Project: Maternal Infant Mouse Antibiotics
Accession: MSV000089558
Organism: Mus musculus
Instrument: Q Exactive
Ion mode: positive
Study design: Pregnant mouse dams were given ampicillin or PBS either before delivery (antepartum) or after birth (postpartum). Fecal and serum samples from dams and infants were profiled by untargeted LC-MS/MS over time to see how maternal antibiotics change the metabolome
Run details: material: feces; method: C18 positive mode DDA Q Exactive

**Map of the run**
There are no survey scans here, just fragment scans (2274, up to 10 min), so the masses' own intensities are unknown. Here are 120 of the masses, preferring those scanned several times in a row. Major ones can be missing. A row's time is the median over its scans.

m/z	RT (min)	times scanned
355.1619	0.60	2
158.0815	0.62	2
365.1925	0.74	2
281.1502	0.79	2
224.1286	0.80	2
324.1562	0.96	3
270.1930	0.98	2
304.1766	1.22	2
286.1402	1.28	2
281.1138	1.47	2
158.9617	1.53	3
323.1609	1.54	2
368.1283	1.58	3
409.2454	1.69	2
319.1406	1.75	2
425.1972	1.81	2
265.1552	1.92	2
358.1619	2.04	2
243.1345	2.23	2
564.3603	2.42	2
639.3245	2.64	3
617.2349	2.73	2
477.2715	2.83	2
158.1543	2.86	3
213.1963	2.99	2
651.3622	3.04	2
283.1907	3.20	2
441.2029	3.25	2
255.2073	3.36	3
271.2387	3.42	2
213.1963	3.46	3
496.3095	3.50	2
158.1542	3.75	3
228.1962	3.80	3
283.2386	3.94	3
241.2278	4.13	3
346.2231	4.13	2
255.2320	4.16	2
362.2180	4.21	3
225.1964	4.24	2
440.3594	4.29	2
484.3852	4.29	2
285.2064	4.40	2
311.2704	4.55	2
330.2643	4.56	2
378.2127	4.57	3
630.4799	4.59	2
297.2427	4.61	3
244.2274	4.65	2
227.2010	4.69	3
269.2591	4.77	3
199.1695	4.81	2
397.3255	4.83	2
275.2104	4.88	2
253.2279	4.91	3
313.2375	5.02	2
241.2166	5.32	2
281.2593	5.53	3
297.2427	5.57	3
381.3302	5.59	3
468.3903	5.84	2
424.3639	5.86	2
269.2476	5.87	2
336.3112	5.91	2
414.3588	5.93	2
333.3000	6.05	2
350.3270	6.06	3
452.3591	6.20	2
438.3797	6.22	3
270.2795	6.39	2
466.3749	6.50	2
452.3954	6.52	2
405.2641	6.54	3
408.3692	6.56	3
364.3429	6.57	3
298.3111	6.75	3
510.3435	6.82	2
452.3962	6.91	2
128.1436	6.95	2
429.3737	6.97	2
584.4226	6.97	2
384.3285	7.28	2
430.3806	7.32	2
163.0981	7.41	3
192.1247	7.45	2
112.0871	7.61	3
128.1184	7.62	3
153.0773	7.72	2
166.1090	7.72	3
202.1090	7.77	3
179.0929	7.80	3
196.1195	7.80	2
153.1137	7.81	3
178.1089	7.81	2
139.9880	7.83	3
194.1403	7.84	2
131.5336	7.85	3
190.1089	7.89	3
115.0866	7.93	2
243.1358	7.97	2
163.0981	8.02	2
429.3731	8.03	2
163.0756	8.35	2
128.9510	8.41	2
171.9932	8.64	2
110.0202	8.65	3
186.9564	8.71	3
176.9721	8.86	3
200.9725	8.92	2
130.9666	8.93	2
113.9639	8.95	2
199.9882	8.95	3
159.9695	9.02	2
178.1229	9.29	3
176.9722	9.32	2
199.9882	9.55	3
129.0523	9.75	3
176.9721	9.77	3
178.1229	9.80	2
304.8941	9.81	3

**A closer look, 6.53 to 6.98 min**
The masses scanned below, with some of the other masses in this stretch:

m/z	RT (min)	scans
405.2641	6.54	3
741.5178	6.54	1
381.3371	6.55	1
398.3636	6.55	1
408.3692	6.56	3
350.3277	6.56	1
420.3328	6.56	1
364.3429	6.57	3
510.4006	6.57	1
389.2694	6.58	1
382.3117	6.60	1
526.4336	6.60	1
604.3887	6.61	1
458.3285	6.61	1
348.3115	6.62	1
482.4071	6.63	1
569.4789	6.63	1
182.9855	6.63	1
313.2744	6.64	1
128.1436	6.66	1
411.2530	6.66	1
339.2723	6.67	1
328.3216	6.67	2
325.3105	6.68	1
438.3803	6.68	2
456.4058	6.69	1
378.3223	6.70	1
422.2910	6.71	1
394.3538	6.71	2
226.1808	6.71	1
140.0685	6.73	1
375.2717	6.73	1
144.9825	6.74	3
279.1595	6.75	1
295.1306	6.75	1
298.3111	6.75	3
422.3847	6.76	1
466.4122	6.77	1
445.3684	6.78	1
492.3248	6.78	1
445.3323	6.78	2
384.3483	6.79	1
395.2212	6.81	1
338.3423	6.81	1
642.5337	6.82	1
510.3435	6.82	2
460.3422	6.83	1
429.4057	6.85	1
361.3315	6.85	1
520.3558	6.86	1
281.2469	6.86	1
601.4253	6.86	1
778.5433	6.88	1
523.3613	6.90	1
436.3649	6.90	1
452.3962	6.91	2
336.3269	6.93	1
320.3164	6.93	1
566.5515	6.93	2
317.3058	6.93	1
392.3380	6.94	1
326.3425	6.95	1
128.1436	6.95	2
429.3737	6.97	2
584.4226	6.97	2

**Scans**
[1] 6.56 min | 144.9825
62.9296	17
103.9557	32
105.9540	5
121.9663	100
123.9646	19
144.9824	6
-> Likely inorganic or metal-containing ion.

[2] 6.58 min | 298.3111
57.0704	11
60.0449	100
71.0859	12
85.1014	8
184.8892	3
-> Ion C19H40NO+, likely [M+H]+ of C19H39NO; structure open.
Chance of each structure for C19H39NO [M+H]+:
12% N-heptadecan-2-ylacetamide, CCCCCCCCCCCCCCCC(C)NC(C)=O
5% N-heptadecylacetamide, CCCCCCCCCCCCCCCCCNC(C)=O
83% other
Annotated peaks:
85.1014 C6H13+
71.0859 C5H11+
60.0449 C2H6NO+
57.0704 C4H9+

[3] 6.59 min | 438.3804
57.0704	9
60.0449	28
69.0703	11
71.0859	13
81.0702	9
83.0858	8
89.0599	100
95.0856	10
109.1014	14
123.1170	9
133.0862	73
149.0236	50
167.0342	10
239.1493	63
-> Ion formula C23H52NO6+; adduct and structure open. Likely class: Organooxygen compounds.
Annotated peaks:
239.1493 C10H23O6+ (loss of C13H29N)
123.1170 C9H15+
109.1014 C8H13+
95.0856 C7H11+
83.0858 C6H11+
81.0702 C6H9+
71.0859 C5H11+
69.0703 C5H9+
57.0704 C4H9+

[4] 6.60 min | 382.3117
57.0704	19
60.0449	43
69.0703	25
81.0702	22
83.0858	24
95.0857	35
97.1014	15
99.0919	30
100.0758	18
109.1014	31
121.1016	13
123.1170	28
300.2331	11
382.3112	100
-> Tentatively the lipid FA 22:6 amide of pyrrolidine (C26H39NO, [M+H]+). A better scan would help confirm this.
Annotated peaks:
382.3112 precursor
300.2331 C20H30NO+ (loss of C6H10)
123.1170 C9H15+
121.1016 C9H13+
109.1014 C8H13+
100.0758 C5H10NO+
97.1014 C7H13+
95.0857 C7H11+
83.0858 C6H11+
81.0702 C6H9+
69.0703 C5H9+
60.0449 C2H6NO+
57.0704 C4H9+

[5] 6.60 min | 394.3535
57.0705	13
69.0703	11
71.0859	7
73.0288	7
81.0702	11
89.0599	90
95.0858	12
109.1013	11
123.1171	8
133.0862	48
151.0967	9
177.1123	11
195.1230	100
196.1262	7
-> Ion C21H48NO5+, likely [M+NH4]+ of C21H44O5; structure open.
Chance of each structure for C21H44O5 [M+NH4]+:
13% 2-[2-[2-(2-tridecoxyethoxy)ethoxy]ethoxy]ethanol, CCCCCCCCCCCCCOCCOCCOCCOCCO
6% 2-[2-[2-(2-tridecan-7-yloxyethoxy)ethoxy]ethoxy]ethanol, CCCCCCC(CCCCCC)OCCOCCOCCOCCO
4% CCCCCCCCCCCC(C)OCCOCCOCCOCCO (in silico)
77% other
Annotated peaks:
195.1230 C8H19O5+ (loss of C13H29N)
151.0967 C6H15O4+
123.1171 C9H15+
109.1013 C8H13+
95.0858 C7H11+
81.0702 C6H9+
73.0288 C3H5O2+
71.0859 C5H11+
69.0703 C5H9+
57.0705 C4H9+

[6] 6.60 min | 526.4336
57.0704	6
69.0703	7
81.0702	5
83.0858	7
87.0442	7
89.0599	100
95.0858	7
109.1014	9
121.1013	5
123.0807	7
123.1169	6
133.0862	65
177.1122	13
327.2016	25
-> Ion C27H60NO8+, likely [M+NH4]+ of C27H56O8; structure open. Likely class: Organooxygen compounds.
Chance of each structure for C27H56O8 [M+NH4]+:
19% CCCCCCCCCCCCCOCCOCCOCCOCCOCCOCCOCCO
10% CCCCCCCCCCCC(C)OCCOCCOCCOCCOCCOCCOCCO (in silico)
71% other
Annotated peaks:
327.2016 C14H31O8+ (loss of C13H29N)
123.1169 C9H15+
123.0807 C8H11O+
121.1013 C9H13+
109.1014 C8H13+
95.0858 C7H11+
87.0442 C4H7O2+
83.0858 C6H11+
81.0702 C6H9+
69.0703 C5H9+
57.0704 C4H9+

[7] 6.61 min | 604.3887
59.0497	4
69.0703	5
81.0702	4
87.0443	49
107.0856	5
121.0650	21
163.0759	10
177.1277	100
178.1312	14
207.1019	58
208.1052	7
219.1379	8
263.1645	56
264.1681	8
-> By mass alone: 121.0650 C8H9O+, 87.0443 C4H7O2+, 69.0703 C5H9+. No confident formula. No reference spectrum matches.

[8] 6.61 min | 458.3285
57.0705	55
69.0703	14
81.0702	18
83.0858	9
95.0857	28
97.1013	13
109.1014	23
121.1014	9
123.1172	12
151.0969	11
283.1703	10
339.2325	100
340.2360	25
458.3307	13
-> Ion formula probably C28H44NO4+.
Annotated peaks:
458.3307 precursor
339.2325 C23H31O2+ (loss of C5H13NO2)
283.1703 C19H23O2+ (loss of C9H21NO2)
151.0969 C6H15O4+
123.1172 C9H15+
121.1014 C9H13+
109.1014 C8H13+
97.1013 C7H13+
95.0857 C7H11+
83.0858 C6H11+
81.0702 C6H9+
69.0703 C5H9+
57.0705 C4H9+

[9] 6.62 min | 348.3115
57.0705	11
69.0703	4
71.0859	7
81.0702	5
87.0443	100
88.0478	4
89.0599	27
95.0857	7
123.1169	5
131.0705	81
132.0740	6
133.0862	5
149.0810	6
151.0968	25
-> Ion formula probably C19H42NO4+.
Chance of each structure for C19H38O4 [M+NH4]+:
19% 2-(2-tridecoxyethoxy)ethyl acetate, CCCCCCCCCCCCCOCCOCCOC(C)=O
81% other
Annotated peaks:
151.0968 C6H15O4+ (loss of C13H27N)
149.0810 C6H13O4+ (loss of C13H29N)
131.0705 C6H11O3+
123.1169 C9H15+
95.0857 C7H11+
87.0443 C4H7O2+
81.0702 C6H9+
71.0859 C5H11+
57.0705 C4H9+

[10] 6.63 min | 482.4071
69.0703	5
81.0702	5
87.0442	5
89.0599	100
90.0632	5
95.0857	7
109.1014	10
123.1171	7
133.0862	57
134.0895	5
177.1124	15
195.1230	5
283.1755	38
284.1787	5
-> Ion C25H56NO7+, likely [M+NH4]+ of C25H52O7; structure open.
Chance of each structure for C25H52O7 [M+NH4]+:
13% CCCCCCCCCCCCCOCCOCCOCCOCCOCCOCCO
7% CCCCCCCCCCCC(C)OCCOCCOCCOCCOCCOCCO (in silico)
80% other
Annotated peaks:
283.1755 C12H27O7+ (loss of C13H29N)
195.1230 C8H19O5+
123.1171 C9H15+
109.1014 C8H13+
95.0857 C7H11+
87.0442 C4H7O2+
81.0702 C6H9+
69.0703 C5H9+

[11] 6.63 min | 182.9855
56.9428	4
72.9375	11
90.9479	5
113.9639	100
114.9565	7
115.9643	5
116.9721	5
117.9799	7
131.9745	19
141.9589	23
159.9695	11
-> Likely inorganic or metal-containing ion.

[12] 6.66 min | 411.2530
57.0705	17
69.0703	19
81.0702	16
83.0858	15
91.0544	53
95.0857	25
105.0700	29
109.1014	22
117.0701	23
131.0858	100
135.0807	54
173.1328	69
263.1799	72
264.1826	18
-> Ion C26H35O4+, likely [M+H]+ of C26H34O4; structure open.
Annotated peaks:
263.1799 C20H23+ (loss of C6H12O4)
173.1328 C13H17+
135.0807 C9H11O+
131.0858 C10H11+
117.0701 C9H9+
109.1014 C8H13+
105.0700 C8H9+
95.0857 C7H11+
91.0544 C7H7+
83.0858 C6H11+
81.0702 C6H9+
69.0703 C5H9+
57.0705 C4H9+

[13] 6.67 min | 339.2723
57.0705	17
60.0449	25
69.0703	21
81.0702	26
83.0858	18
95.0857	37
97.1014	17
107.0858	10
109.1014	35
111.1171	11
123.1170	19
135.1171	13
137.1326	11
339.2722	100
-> By mass alone: 137.1326 C10H17+, 135.1171 C10H15+, 123.1170 C9H15+, 111.1171 C8H15+, 109.1014 C8H13+, 107.0858 C8H11+, 97.1014 C7H13+, 95.0857 C7H11+, 83.0858 C6H11+, 81.0702 C6H9+, 69.0703 C5H9+, 60.0449 C2H6NO+, 57.0705 C4H9+. No confident formula. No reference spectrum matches.

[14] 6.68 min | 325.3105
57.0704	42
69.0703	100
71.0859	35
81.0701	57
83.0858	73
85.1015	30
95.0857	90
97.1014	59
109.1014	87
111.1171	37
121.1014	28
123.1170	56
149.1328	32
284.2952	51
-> Probably FA 21:1, C21H40O2, as [M+H]+.
Annotated peaks:
149.1328 C11H17+
123.1170 C9H15+
121.1014 C9H13+
111.1171 C8H15+
109.1014 C8H13+
97.1014 C7H13+
95.0857 C7H11+
85.1015 C6H13+
83.0858 C6H11+
81.0701 C6H9+
71.0859 C5H11+
69.0703 C5H9+
57.0704 C4H9+

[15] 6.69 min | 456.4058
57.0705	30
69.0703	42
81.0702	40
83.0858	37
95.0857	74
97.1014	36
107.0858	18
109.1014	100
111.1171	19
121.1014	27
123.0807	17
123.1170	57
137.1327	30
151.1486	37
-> Ion formula C27H54NO4+; adduct and structure open.
Annotated peaks:
151.1486 C11H19+
137.1327 C10H17+
123.1170 C9H15+
123.0807 C8H11O+
121.1014 C9H13+
111.1171 C8H15+
109.1014 C8H13+
107.0858 C8H11+
97.1014 C7H13+
95.0857 C7H11+
83.0858 C6H11+
81.0702 C6H9+
69.0703 C5H9+
57.0705 C4H9+

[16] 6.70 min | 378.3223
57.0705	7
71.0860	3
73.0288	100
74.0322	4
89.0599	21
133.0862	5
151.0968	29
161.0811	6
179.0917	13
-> Ion C20H44NO5+, likely [M+NH4]+ of C20H40O5; structure open.
Chance of each structure for C20H40O5 [M+NH4]+:
17% CCCCCCCCCCCCCOCCOCCOCCOC=O (in silico)
83% other
Annotated peaks:
179.0917 C7H15O5+ (loss of C13H29N)
161.0811 C7H13O4+
151.0968 C6H15O4+
73.0288 C3H5O2+
57.0705 C4H9+

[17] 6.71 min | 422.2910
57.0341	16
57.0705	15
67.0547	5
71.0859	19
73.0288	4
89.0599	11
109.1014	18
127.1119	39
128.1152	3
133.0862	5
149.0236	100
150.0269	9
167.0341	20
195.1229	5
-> Ion formula C24H40NO5+; adduct and structure open.
Annotated peaks:
195.1229 C8H19O5+
167.0341 C8H7O4+
149.0236 C8H5O3+
127.1119 C8H15O+
109.1014 C8H13+
73.0288 C3H5O2+
71.0859 C5H11+
67.0547 C5H7+
57.0705 C4H9+
57.0341 C3H5O+

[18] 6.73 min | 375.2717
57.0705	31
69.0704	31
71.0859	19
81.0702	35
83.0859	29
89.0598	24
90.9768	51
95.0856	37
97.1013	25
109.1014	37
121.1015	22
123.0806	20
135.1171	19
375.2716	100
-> By mass alone: 135.1171 C10H15+, 123.0806 C8H11O+, 121.1015 C9H13+, 109.1014 C8H13+, 97.1013 C7H13+, 95.0856 C7H11+, 89.0598 C4H9O2+, 83.0859 C6H11+, 81.0702 C6H9+, 71.0859 C5H11+, 69.0704 C5H9+, 57.0705 C4H9+. No confident formula. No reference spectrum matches.

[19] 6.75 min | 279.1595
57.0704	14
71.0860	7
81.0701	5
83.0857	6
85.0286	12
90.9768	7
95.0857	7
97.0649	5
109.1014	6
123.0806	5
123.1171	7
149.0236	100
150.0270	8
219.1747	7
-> Ion C16H23O4+, likely [M+H]+ of C16H22O4; structure open.
Chance of each structure for C16H22O4 [M+H]+:
27% MEHP, CCCCC(CC)COC(=O)c1ccccc1C(=O)O
9% Dibutyl phthalate, CCCCOC(=O)c1ccccc1C(=O)OCCCC
6% Diisobutyl phthalate, CC(C)COC(=O)c1ccccc1C(=O)OCC(C)C
4% Octyl hydrogen phthalate, CCCCCCCCOC(=O)c1ccccc1C(=O)O
3% Di-tert-butyl phthalate, CC(C)(C)OC(=O)c1ccccc1C(=O)OC(C)(C)C
51% other
Annotated peaks:
149.0236 C8H5O3+ (loss of C8H18O)
123.1171 C9H15+ (loss of C7H8O4)
123.0806 C8H11O+ (loss of C8H12O3)
109.1014 C8H13+ (loss of C8H10O4)
97.0649 C6H9O+ (loss of C10H14O3)
95.0857 C7H11+ (loss of C9H12O4)
85.0286 C4H5O2+ (loss of C12H18O2)
83.0857 C6H11+ (loss of C10H12O4)
81.0701 C6H9+ (loss of C10H14O4)
71.0860 C5H11+
57.0704 C4H9+

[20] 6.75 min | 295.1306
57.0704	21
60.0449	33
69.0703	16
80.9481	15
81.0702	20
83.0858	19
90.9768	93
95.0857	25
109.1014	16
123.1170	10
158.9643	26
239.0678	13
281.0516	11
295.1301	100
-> Mass differences fit C4H8 to 239.0678. By mass alone: 123.1170 C9H15+, 109.1014 C8H13+, 95.0857 C7H11+, 83.0858 C6H11+, 81.0702 C6H9+, 69.0703 C5H9+, 60.0449 C2H6NO+, 57.0704 C4H9+. No confident formula. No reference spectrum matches.

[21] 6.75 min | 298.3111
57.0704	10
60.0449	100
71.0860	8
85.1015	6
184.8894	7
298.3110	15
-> Ion C19H40NO+, likely [M+H]+ of C19H39NO; structure open.
Chance of each structure for C19H39NO [M+H]+:
12% N-heptadecan-2-ylacetamide, CCCCCCCCCCCCCCCC(C)NC(C)=O
5% N-heptadecylacetamide, CCCCCCCCCCCCCCCCCNC(C)=O
83% other
Annotated peaks:
298.3110 precursor
85.1015 C6H13+
71.0860 C5H11+
60.0449 C2H6NO+
57.0704 C4H9+

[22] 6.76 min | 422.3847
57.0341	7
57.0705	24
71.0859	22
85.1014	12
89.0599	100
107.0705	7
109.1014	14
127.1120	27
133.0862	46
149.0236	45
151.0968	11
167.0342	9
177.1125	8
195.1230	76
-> Ion formula probably C23H52NO5+.
Annotated peaks:
195.1230 C8H19O5+
151.0968 C6H15O4+
127.1120 C8H15O+
109.1014 C8H13+
107.0705 C4H11O3+
85.1014 C6H13+
71.0859 C5H11+
57.0705 C4H9+
57.0341 C3H5O+

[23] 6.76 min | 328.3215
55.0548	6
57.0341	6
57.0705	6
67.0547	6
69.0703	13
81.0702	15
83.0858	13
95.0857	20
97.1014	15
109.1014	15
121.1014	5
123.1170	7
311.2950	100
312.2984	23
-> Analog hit: palmitoylputrescine | CCCCCCCCCCCCCCCC(=O)NCCCCN | [M+H]+ | delta +0.9840 | +O -HN. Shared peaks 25, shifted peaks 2. Likely C20H41NO2, observed as [M+H]+. The link is tentative.
Annotated peaks:
311.2950 C20H39O2+ (loss of NH3)
123.1170 C9H15+
121.1014 C9H13+
109.1014 C8H13+
97.1014 C7H13+
95.0857 C7H11+
83.0858 C6H11+
81.0702 C6H9+
69.0703 C5H9+
67.0547 C5H7+
57.0705 C4H9+
57.0341 C3H5O+
55.0548 C4H7+

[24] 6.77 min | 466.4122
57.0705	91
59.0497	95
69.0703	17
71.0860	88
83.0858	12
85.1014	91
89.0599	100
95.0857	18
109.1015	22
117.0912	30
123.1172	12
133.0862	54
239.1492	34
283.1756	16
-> [M+NH4]+ of C25H52O6; a weak lead is CCCCCCCCCCCCCCCOCCOCCOCCOCCOCCO or something close to it.
Chance of each structure for C25H52O6 [M+NH4]+:
29% CCCCCCCCCCCCCCCOCCOCCOCCOCCOCCO
3% CC(C)CCCC(C)CCCC(C)CCOCCOCCOCCOCCOCCO
68% other
Annotated peaks:
239.1492 C10H23O6+
123.1172 C9H15+
117.0912 C6H13O2+
109.1015 C8H13+
95.0857 C7H11+
85.1014 C6H13+
83.0858 C6H11+
71.0860 C5H11+
69.0703 C5H9+
59.0497 C3H7O+
57.0705 C4H9+

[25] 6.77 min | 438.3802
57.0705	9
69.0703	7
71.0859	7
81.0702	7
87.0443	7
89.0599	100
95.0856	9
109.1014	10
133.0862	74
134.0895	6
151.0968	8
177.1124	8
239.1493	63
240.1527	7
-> Ion C23H52NO6+, likely [M+NH4]+ of C23H48O6; structure open. Likely class: Organooxygen compounds.
Annotated peaks:
239.1493 C10H23O6+ (loss of C13H29N)
151.0968 C6H15O4+
109.1014 C8H13+
95.0856 C7H11+
87.0443 C4H7O2+
81.0702 C6H9+
71.0859 C5H11+
69.0703 C5H9+
57.0705 C4H9+

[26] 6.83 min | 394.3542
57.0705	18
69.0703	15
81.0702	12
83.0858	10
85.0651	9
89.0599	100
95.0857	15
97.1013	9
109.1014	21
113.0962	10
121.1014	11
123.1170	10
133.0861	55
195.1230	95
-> Ion C21H48NO5+, likely [M+NH4]+ of C21H44O5; structure open.
Chance of each structure for C21H44O5 [M+NH4]+:
13% 2-[2-[2-(2-tridecoxyethoxy)ethoxy]ethoxy]ethanol, CCCCCCCCCCCCCOCCOCCOCCOCCO
6% 2-[2-[2-(2-tridecan-7-yloxyethoxy)ethoxy]ethoxy]ethanol, CCCCCCC(CCCCCC)OCCOCCOCCOCCO
4% CCCCCCCCCCCC(C)OCCOCCOCCOCCO (in silico)
77% other
Annotated peaks:
195.1230 C8H19O5+ (loss of C13H29N)
123.1170 C9H15+
121.1014 C9H13+
113.0962 C7H13O+
109.1014 C8H13+
97.1013 C7H13+
95.0857 C7H11+
85.0651 C5H9O+
83.0858 C6H11+
81.0702 C6H9+
69.0703 C5H9+
57.0705 C4H9+

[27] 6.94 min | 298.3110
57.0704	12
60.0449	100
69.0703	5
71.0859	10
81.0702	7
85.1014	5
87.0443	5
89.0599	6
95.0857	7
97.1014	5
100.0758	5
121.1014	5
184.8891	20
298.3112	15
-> Ion formula C19H40NO+; adduct and structure open.
Chance of each structure for C19H39NO [M+H]+:
23% N-heptadecan-2-ylacetamide, CCCCCCCCCCCCCCCC(C)NC(C)=O
6% N-heptadecylacetamide, CCCCCCCCCCCCCCCCCNC(C)=O
71% other
Annotated peaks:
298.3112 precursor
121.1014 C9H13+
100.0758 C5H10NO+ (loss of C14H30)
97.1014 C7H13+
95.0857 C7H11+
85.1014 C6H13+
81.0702 C6H9+
71.0859 C5H11+
69.0703 C5H9+
60.0449 C2H6NO+
57.0704 C4H9+

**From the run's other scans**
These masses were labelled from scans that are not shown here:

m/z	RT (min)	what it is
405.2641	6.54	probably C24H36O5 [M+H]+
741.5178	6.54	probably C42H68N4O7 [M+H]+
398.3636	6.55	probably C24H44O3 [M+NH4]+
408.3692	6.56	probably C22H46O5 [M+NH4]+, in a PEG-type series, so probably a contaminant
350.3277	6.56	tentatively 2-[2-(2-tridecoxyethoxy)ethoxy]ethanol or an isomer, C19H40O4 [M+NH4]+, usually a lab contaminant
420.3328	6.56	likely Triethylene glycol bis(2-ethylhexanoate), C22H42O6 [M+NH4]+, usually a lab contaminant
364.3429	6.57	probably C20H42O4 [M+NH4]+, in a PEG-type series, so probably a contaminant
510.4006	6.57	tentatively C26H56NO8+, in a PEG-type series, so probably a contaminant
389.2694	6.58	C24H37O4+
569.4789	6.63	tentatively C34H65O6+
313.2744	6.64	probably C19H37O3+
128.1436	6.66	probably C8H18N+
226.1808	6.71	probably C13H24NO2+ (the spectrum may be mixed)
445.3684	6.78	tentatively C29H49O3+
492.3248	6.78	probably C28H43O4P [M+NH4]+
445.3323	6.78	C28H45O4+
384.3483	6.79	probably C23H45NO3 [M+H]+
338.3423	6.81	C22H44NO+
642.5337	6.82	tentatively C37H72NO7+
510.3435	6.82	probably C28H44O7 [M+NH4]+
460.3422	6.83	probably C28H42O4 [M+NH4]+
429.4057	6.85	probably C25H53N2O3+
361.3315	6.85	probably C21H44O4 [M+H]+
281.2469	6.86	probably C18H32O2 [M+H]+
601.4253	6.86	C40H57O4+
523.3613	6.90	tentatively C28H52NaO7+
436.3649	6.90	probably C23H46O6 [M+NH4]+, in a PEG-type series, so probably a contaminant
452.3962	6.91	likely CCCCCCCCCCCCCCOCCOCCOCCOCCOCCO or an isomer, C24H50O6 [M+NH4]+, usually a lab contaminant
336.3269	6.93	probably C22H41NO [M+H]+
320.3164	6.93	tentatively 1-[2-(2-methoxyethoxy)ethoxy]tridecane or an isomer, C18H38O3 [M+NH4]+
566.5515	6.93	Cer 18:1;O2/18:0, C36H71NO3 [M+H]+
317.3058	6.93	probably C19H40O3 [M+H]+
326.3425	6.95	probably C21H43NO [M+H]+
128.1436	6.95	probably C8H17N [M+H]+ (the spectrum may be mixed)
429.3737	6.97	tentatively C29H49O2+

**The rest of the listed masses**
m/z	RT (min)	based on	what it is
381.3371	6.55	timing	probably [M+H]+ of the molecule that gives 398.3636 (C24H44O3)
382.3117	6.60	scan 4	tentatively FA 22:6 amide of pyrrolidine, C26H39NO [M+H]+
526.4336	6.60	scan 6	probably C27H56O8 [M+NH4]+
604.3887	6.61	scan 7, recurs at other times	unlabelled (perhaps background, or a peak's tail)
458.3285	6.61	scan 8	tentatively C28H44NO4+
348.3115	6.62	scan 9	tentatively C19H42NO4+, in a PEG-type series, so probably a contaminant
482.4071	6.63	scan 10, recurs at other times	probably C25H52O7 [M+NH4]+ (perhaps background, or a peak's tail)
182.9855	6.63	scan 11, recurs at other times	probably an inorganic or metal-containing ion (perhaps background, or a peak's tail)
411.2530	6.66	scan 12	probably C26H34O4 [M+H]+
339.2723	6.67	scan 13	unlabelled
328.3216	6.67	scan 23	probably C20H41NO2 [M+H]+
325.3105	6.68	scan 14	likely FA 21:1, C21H40O2 [M+H]+
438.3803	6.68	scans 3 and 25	probably C23H48O6 [M+NH4]+
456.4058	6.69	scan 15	C27H54NO4+
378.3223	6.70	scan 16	probably C20H40O5 [M+NH4]+, in a PEG-type series, so probably a contaminant
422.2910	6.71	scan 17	C24H40NO5+
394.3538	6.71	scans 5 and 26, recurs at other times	probably C21H44O5 [M+NH4]+ (perhaps background, or a peak's tail)
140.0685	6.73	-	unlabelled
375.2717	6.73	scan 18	unlabelled
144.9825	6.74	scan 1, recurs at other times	probably an inorganic or metal-containing ion (perhaps background, or a peak's tail)
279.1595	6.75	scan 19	probably C16H22O4 [M+H]+
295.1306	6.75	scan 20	unlabelled
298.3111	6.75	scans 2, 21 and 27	probably C19H39NO [M+H]+
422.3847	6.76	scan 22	tentatively C23H52NO5+
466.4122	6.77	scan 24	tentatively CCCCCCCCCCCCCCCOCCOCCOCCOCCOCCO or an isomer, C25H52O6 [M+NH4]+, usually a lab contaminant
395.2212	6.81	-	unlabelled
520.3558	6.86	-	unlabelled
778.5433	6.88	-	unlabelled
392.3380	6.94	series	probably an ethoxylated polymer, in a series 44.026 Da apart in neutral mass
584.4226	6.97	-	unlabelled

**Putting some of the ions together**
- At 6.55 min, 2 masses probably come from one molecule, C24H44O3: 398.3636 [M+NH4]+ and 381.3371 [M+H]+.